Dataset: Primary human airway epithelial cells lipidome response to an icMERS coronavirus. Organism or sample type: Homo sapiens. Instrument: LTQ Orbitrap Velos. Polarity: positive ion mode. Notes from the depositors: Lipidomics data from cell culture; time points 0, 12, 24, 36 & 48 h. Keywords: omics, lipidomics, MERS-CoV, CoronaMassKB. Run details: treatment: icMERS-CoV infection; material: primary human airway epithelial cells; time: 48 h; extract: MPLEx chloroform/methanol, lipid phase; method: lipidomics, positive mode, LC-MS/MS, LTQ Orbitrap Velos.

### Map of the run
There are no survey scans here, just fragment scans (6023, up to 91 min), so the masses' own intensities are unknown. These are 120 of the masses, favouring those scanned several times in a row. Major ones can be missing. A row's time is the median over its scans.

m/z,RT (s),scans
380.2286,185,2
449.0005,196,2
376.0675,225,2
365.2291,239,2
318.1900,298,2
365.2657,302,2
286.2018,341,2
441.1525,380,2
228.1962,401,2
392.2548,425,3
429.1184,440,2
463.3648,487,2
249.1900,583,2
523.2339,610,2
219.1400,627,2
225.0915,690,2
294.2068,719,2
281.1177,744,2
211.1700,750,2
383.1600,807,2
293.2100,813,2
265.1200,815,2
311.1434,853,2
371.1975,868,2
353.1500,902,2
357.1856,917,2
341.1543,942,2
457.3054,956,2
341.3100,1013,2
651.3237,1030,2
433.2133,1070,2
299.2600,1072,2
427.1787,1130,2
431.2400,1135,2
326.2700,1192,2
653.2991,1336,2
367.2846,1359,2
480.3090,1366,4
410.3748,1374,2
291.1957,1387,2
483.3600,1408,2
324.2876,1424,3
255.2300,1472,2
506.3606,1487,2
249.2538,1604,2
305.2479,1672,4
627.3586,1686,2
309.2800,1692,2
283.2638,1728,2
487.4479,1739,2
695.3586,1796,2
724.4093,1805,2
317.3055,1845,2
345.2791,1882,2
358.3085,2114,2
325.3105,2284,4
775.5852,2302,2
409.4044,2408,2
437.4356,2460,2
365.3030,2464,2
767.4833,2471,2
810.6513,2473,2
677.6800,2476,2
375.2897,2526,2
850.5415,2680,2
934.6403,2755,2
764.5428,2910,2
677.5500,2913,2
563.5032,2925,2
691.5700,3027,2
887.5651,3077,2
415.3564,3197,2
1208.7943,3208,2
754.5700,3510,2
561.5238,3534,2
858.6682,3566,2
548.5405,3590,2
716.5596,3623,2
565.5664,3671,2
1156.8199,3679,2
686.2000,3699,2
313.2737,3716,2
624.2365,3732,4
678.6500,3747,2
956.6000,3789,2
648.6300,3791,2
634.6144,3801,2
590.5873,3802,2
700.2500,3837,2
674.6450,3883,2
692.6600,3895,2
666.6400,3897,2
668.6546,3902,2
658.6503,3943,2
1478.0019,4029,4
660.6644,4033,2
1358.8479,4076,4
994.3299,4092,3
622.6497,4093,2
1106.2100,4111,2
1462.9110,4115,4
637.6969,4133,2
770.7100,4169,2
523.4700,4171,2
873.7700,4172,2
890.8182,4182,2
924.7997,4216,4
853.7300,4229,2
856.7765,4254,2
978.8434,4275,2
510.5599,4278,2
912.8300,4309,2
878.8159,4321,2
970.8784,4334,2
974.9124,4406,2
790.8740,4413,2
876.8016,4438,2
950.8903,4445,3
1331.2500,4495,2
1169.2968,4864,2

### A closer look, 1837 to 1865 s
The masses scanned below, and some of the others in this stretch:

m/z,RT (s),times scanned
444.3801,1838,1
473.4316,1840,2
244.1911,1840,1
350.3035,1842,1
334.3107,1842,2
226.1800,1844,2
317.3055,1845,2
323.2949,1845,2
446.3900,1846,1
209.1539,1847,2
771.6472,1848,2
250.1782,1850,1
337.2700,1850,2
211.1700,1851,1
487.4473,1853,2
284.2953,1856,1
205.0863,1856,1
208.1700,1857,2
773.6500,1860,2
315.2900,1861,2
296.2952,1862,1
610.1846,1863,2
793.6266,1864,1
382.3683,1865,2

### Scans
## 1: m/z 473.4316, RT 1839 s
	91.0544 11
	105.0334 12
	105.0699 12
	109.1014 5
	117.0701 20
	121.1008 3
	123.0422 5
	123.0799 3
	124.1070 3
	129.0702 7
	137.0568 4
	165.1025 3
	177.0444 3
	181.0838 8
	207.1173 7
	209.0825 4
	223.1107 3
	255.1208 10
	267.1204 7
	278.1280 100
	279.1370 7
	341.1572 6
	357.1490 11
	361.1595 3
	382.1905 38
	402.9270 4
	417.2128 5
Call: By mass alone: 129.0702 C10H9+, 117.0701 C9H9+, 105.0699 C8H9+, 91.0544 C7H7+.

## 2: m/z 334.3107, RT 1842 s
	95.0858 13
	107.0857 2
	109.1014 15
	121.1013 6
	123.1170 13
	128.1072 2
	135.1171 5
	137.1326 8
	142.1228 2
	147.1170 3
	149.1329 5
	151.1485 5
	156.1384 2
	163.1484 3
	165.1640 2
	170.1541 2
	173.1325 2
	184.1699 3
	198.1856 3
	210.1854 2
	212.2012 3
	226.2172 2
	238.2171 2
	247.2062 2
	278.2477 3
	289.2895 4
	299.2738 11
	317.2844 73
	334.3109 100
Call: Ion formula C22H40NO+; adduct and structure open. Estimated probability 1.00.
Peak assignments:
  95.0858: C7H11+
  109.1014: C8H13+
  121.1013: C9H13+
  123.1170: C9H15+
  135.1171: C10H15+
  137.1326: C10H17+
  149.1329: C11H17+
  151.1485: C11H19+
  163.1484: C12H19+
  198.1856: C12H24NO+
  212.2012: C13H26NO+
  289.2895: C21H37+ loss of CH3NO
  299.2738: C22H35+ loss of H2O + NH3
  317.2844: C22H37O+ loss of NH3
  334.3109: C22H40NO+ precursor

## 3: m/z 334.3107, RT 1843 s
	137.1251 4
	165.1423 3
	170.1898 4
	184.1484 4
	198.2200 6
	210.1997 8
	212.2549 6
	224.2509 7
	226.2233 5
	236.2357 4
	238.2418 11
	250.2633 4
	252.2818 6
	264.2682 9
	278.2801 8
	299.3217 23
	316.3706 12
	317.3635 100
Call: Ion formula probably C22H40NO+. Much of the strong signal is not assigned to this ion.

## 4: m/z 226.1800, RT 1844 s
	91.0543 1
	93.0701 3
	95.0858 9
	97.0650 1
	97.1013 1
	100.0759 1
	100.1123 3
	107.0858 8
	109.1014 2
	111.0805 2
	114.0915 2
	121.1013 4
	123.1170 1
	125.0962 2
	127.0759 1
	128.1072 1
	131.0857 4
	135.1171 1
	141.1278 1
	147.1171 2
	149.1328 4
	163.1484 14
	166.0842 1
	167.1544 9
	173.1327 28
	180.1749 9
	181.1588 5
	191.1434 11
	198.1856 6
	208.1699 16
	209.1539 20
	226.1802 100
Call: Ion formula C13H24NO2+; adduct and structure open. Estimated probability 1.00.
Peak assignments:
  91.0543: C7H7+
  93.0701: C7H9+
  95.0858: C7H11+
  97.0650: C6H9O+
  100.1123: C6H14N+
  107.0858: C8H11+
  109.1014: C8H13+
  111.0805: C7H11O+
  114.0915: C6H12NO+
  121.1013: C9H13+
  123.1170: C9H15+
  125.0962: C8H13O+
  131.0857: C10H11+
  135.1171: C10H15+ loss of C3H9NO2
  141.1278: C9H17O+ loss of C4H7NO
  147.1171: C11H15+
  149.1328: C11H17+ loss of C2H7NO2
  163.1484: C12H19+ loss of CH5NO2
  173.1327: C13H17+ loss of 2 H2O + NH3
  180.1749: C12H22N+ loss of CH2O2
  181.1588: C12H21O+ loss of CH3NO
  191.1434: C13H19O+ loss of H2O + NH3
  198.1856: C12H24NO+ loss of CO
  208.1699: C13H22NO+ loss of H2O
  209.1539: C13H21O2+ loss of NH3
  226.1802: C13H24NO2+ precursor

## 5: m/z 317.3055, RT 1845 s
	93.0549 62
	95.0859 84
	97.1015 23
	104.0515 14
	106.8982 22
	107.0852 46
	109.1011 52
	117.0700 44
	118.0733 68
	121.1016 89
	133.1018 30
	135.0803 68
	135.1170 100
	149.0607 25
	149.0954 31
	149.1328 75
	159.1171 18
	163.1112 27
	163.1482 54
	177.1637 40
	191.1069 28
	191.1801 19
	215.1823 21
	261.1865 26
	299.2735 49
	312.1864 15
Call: A weak lead: MG O-16:0, C19H40O3, [M+H]+. Estimated probability 0.59.
Peak assignments:
  93.0549: C3H9O3+
  95.0859: C7H11+
  97.1015: C7H13+
  107.0852: C8H11+
  109.1011: C8H13+
  121.1016: C9H13+
  135.1170: C10H15+
  149.1328: C11H17+
  163.1482: C12H19+

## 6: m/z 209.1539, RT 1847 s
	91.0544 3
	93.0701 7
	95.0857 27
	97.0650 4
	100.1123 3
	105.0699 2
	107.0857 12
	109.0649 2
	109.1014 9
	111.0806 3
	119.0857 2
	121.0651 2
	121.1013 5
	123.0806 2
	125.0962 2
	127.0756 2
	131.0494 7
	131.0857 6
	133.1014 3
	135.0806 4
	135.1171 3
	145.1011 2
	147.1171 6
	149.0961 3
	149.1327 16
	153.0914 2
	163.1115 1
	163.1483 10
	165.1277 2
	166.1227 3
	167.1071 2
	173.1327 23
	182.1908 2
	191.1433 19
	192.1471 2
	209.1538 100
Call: Ion formula C13H21O2+; adduct and structure open. Estimated probability 1.00.
Peak assignments:
  91.0544: C7H7+
  93.0701: C7H9+
  95.0857: C7H11+
  97.0650: C6H9O+
  105.0699: C8H9+
  107.0857: C8H11+
  109.0649: C7H9O+
  109.1014: C8H13+
  111.0806: C7H11O+ loss of C6H10O
  119.0857: C9H11+ loss of C4H10O2
  121.0651: C8H9O+ loss of C5H12O
  121.1013: C9H13+ loss of C4H8O2
  123.0806: C8H11O+ loss of C5H10O
  125.0962: C8H13O+ loss of C5H8O
  127.0756: C7H11O2+ loss of C6H10
  131.0857: C10H11+
  133.1014: C10H13+ loss of C3H8O2
  135.0806: C9H11O+ loss of C4H10O
  135.1171: C10H15+ loss of C3H6O2
  145.1011: C11H13+
  147.1171: C11H15+ loss of C2H6O2
  149.0961: C10H13O+ loss of C3H8O
  149.1327: C11H17+ loss of C2H4O2
  153.0914: C9H13O2+ loss of C4H8
  163.1115: C11H15O+ loss of C2H6O
  163.1483: C12H19+ loss of CH2O2
  165.1277: C11H17O+ loss of C2H4O
  167.1071: C10H15O2+ loss of C3H6
  173.1327: C13H17+ loss of 2 H2O
  191.1433: C13H19O+ loss of H2O
  209.1538: C13H21O2+ precursor

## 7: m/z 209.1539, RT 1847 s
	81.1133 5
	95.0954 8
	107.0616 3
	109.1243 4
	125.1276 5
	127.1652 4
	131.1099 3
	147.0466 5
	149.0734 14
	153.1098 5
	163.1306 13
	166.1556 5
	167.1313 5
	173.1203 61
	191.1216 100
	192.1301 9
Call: Ion formula C13H21O2+; adduct and structure open. This scan alone may not settle the call. Much of the strong signal is not assigned to this ion.

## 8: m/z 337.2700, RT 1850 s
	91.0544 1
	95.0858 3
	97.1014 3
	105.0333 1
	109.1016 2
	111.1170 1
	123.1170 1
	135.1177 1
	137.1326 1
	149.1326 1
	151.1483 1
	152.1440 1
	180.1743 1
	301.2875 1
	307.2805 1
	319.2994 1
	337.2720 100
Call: Formula candidates: C16H37N2O5+, score 0.30. By mass alone: 137.1326 C10H17+, 135.1177 C10H15+, 123.1170 C9H15+, 111.1170 C8H15+, 109.1016 C8H13+, 97.1014 C7H13+, 95.0858 C7H11+, 91.0544 C7H7+. Possible markers: 91.0544 (benzyl or tropylium).

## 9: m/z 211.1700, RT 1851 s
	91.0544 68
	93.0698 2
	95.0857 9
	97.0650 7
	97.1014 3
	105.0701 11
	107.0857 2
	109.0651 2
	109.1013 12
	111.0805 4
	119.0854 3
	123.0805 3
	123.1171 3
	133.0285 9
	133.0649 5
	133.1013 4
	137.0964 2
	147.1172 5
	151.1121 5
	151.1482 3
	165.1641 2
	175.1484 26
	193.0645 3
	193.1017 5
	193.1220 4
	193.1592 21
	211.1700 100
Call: C13H23O2+; most likely C13H22O2 as [M+H]+. No structure assigned. Estimated probability 0.75.
Peak assignments:
  91.0544: C7H7+
  95.0857: C7H11+
  97.0650: C6H9O+
  97.1014: C7H13+
  105.0701: C8H9+
  109.1013: C8H13+
  111.0805: C7H11O+
  123.1171: C9H15+ loss of C4H8O2
  133.1013: C10H13+
  147.1172: C11H15+
  151.1121: C10H15O+ loss of C3H8O
  151.1482: C11H19+ loss of C2H4O2
  175.1484: C13H19+ loss of 2 H2O
  193.1592: C13H21O+ loss of H2O
  211.1700: C13H23O2+ precursor

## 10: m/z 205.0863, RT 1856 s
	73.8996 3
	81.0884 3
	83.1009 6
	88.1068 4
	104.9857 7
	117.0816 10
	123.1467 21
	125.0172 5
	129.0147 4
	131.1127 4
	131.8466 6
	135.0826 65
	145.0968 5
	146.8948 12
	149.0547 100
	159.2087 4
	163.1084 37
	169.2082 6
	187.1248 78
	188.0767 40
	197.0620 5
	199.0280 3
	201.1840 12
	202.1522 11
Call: Ion formula C12H13O3+; adduct and structure open. This scan alone may not settle the call. Much of the strong signal is not assigned to this ion.

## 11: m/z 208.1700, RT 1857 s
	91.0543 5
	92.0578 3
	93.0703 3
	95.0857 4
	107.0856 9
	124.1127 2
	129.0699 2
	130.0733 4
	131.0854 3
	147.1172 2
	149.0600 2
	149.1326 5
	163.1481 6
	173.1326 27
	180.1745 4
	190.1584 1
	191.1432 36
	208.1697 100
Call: Ion formula C13H22NO+; adduct and structure open. Estimated probability 0.99.
Peak assignments:
  91.0543: C7H7+
  93.0703: C7H9+
  95.0857: C7H11+
  107.0856: C8H11+
  124.1127: C8H14N+ loss of C5H8O
  131.0854: C10H11+
  147.1172: C11H15+ loss of C2H7NO
  149.1326: C11H17+ loss of C2H5NO
  163.1481: C12H19+ loss of CH3NO
  173.1326: C13H17+ loss of H2O + NH3
  180.1745: C12H22N+ loss of CO
  191.1432: C13H19O+ loss of NH3
  208.1697: C13H22NO+ precursor

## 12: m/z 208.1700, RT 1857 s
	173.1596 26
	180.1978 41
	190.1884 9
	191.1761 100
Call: Ion formula C13H22NO+; adduct and structure open. This scan alone may not settle the call. Much of the strong signal is not assigned to this ion.

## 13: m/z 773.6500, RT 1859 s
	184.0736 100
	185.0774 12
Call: SM 39:1;O2, C44H89N2O6P, [M+H]+; sphingomyelin by its class-specific fragments.
Peak assignments:
  184.0736: C5H15NO4P+

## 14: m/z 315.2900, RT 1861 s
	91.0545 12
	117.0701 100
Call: Formula candidates: C19H39O3+, score 0.70. If right, neutral C19H38O3, [M+H]+. By mass alone: 91.0545 C7H7+.

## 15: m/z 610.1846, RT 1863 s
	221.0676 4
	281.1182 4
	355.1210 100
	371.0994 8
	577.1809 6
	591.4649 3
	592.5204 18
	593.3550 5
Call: Reads as siloxane background ion. This scan alone may not settle the call. Estimated probability 0.93.

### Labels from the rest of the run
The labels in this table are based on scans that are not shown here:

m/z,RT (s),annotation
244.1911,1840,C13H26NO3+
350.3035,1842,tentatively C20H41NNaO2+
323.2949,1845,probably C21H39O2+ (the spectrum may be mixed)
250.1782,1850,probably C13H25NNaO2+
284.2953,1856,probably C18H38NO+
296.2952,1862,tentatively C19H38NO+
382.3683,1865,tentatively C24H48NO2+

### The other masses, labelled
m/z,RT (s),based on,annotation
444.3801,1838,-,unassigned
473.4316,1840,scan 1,unassigned
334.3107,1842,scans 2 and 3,C22H40NO+
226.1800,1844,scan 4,C13H24NO2+
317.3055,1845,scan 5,"tentatively MG O-16:0, C19H40O3 [M+H]+"
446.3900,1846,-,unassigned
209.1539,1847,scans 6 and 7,C13H21O2+
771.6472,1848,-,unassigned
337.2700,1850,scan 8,unassigned
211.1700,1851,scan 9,probably C13H22O2 [M+H]+
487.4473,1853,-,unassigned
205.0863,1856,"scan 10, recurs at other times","probably C12H13O3+ (the spectrum may be mixed) (perhaps background, or a peak's tail)"
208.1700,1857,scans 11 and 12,C13H22NO+
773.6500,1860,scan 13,"SM 39:1;O2, C44H89N2O6P [M+H]+"
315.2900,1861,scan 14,unassigned
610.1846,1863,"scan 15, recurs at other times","probably a siloxane background ion (perhaps background, or a peak's tail)"
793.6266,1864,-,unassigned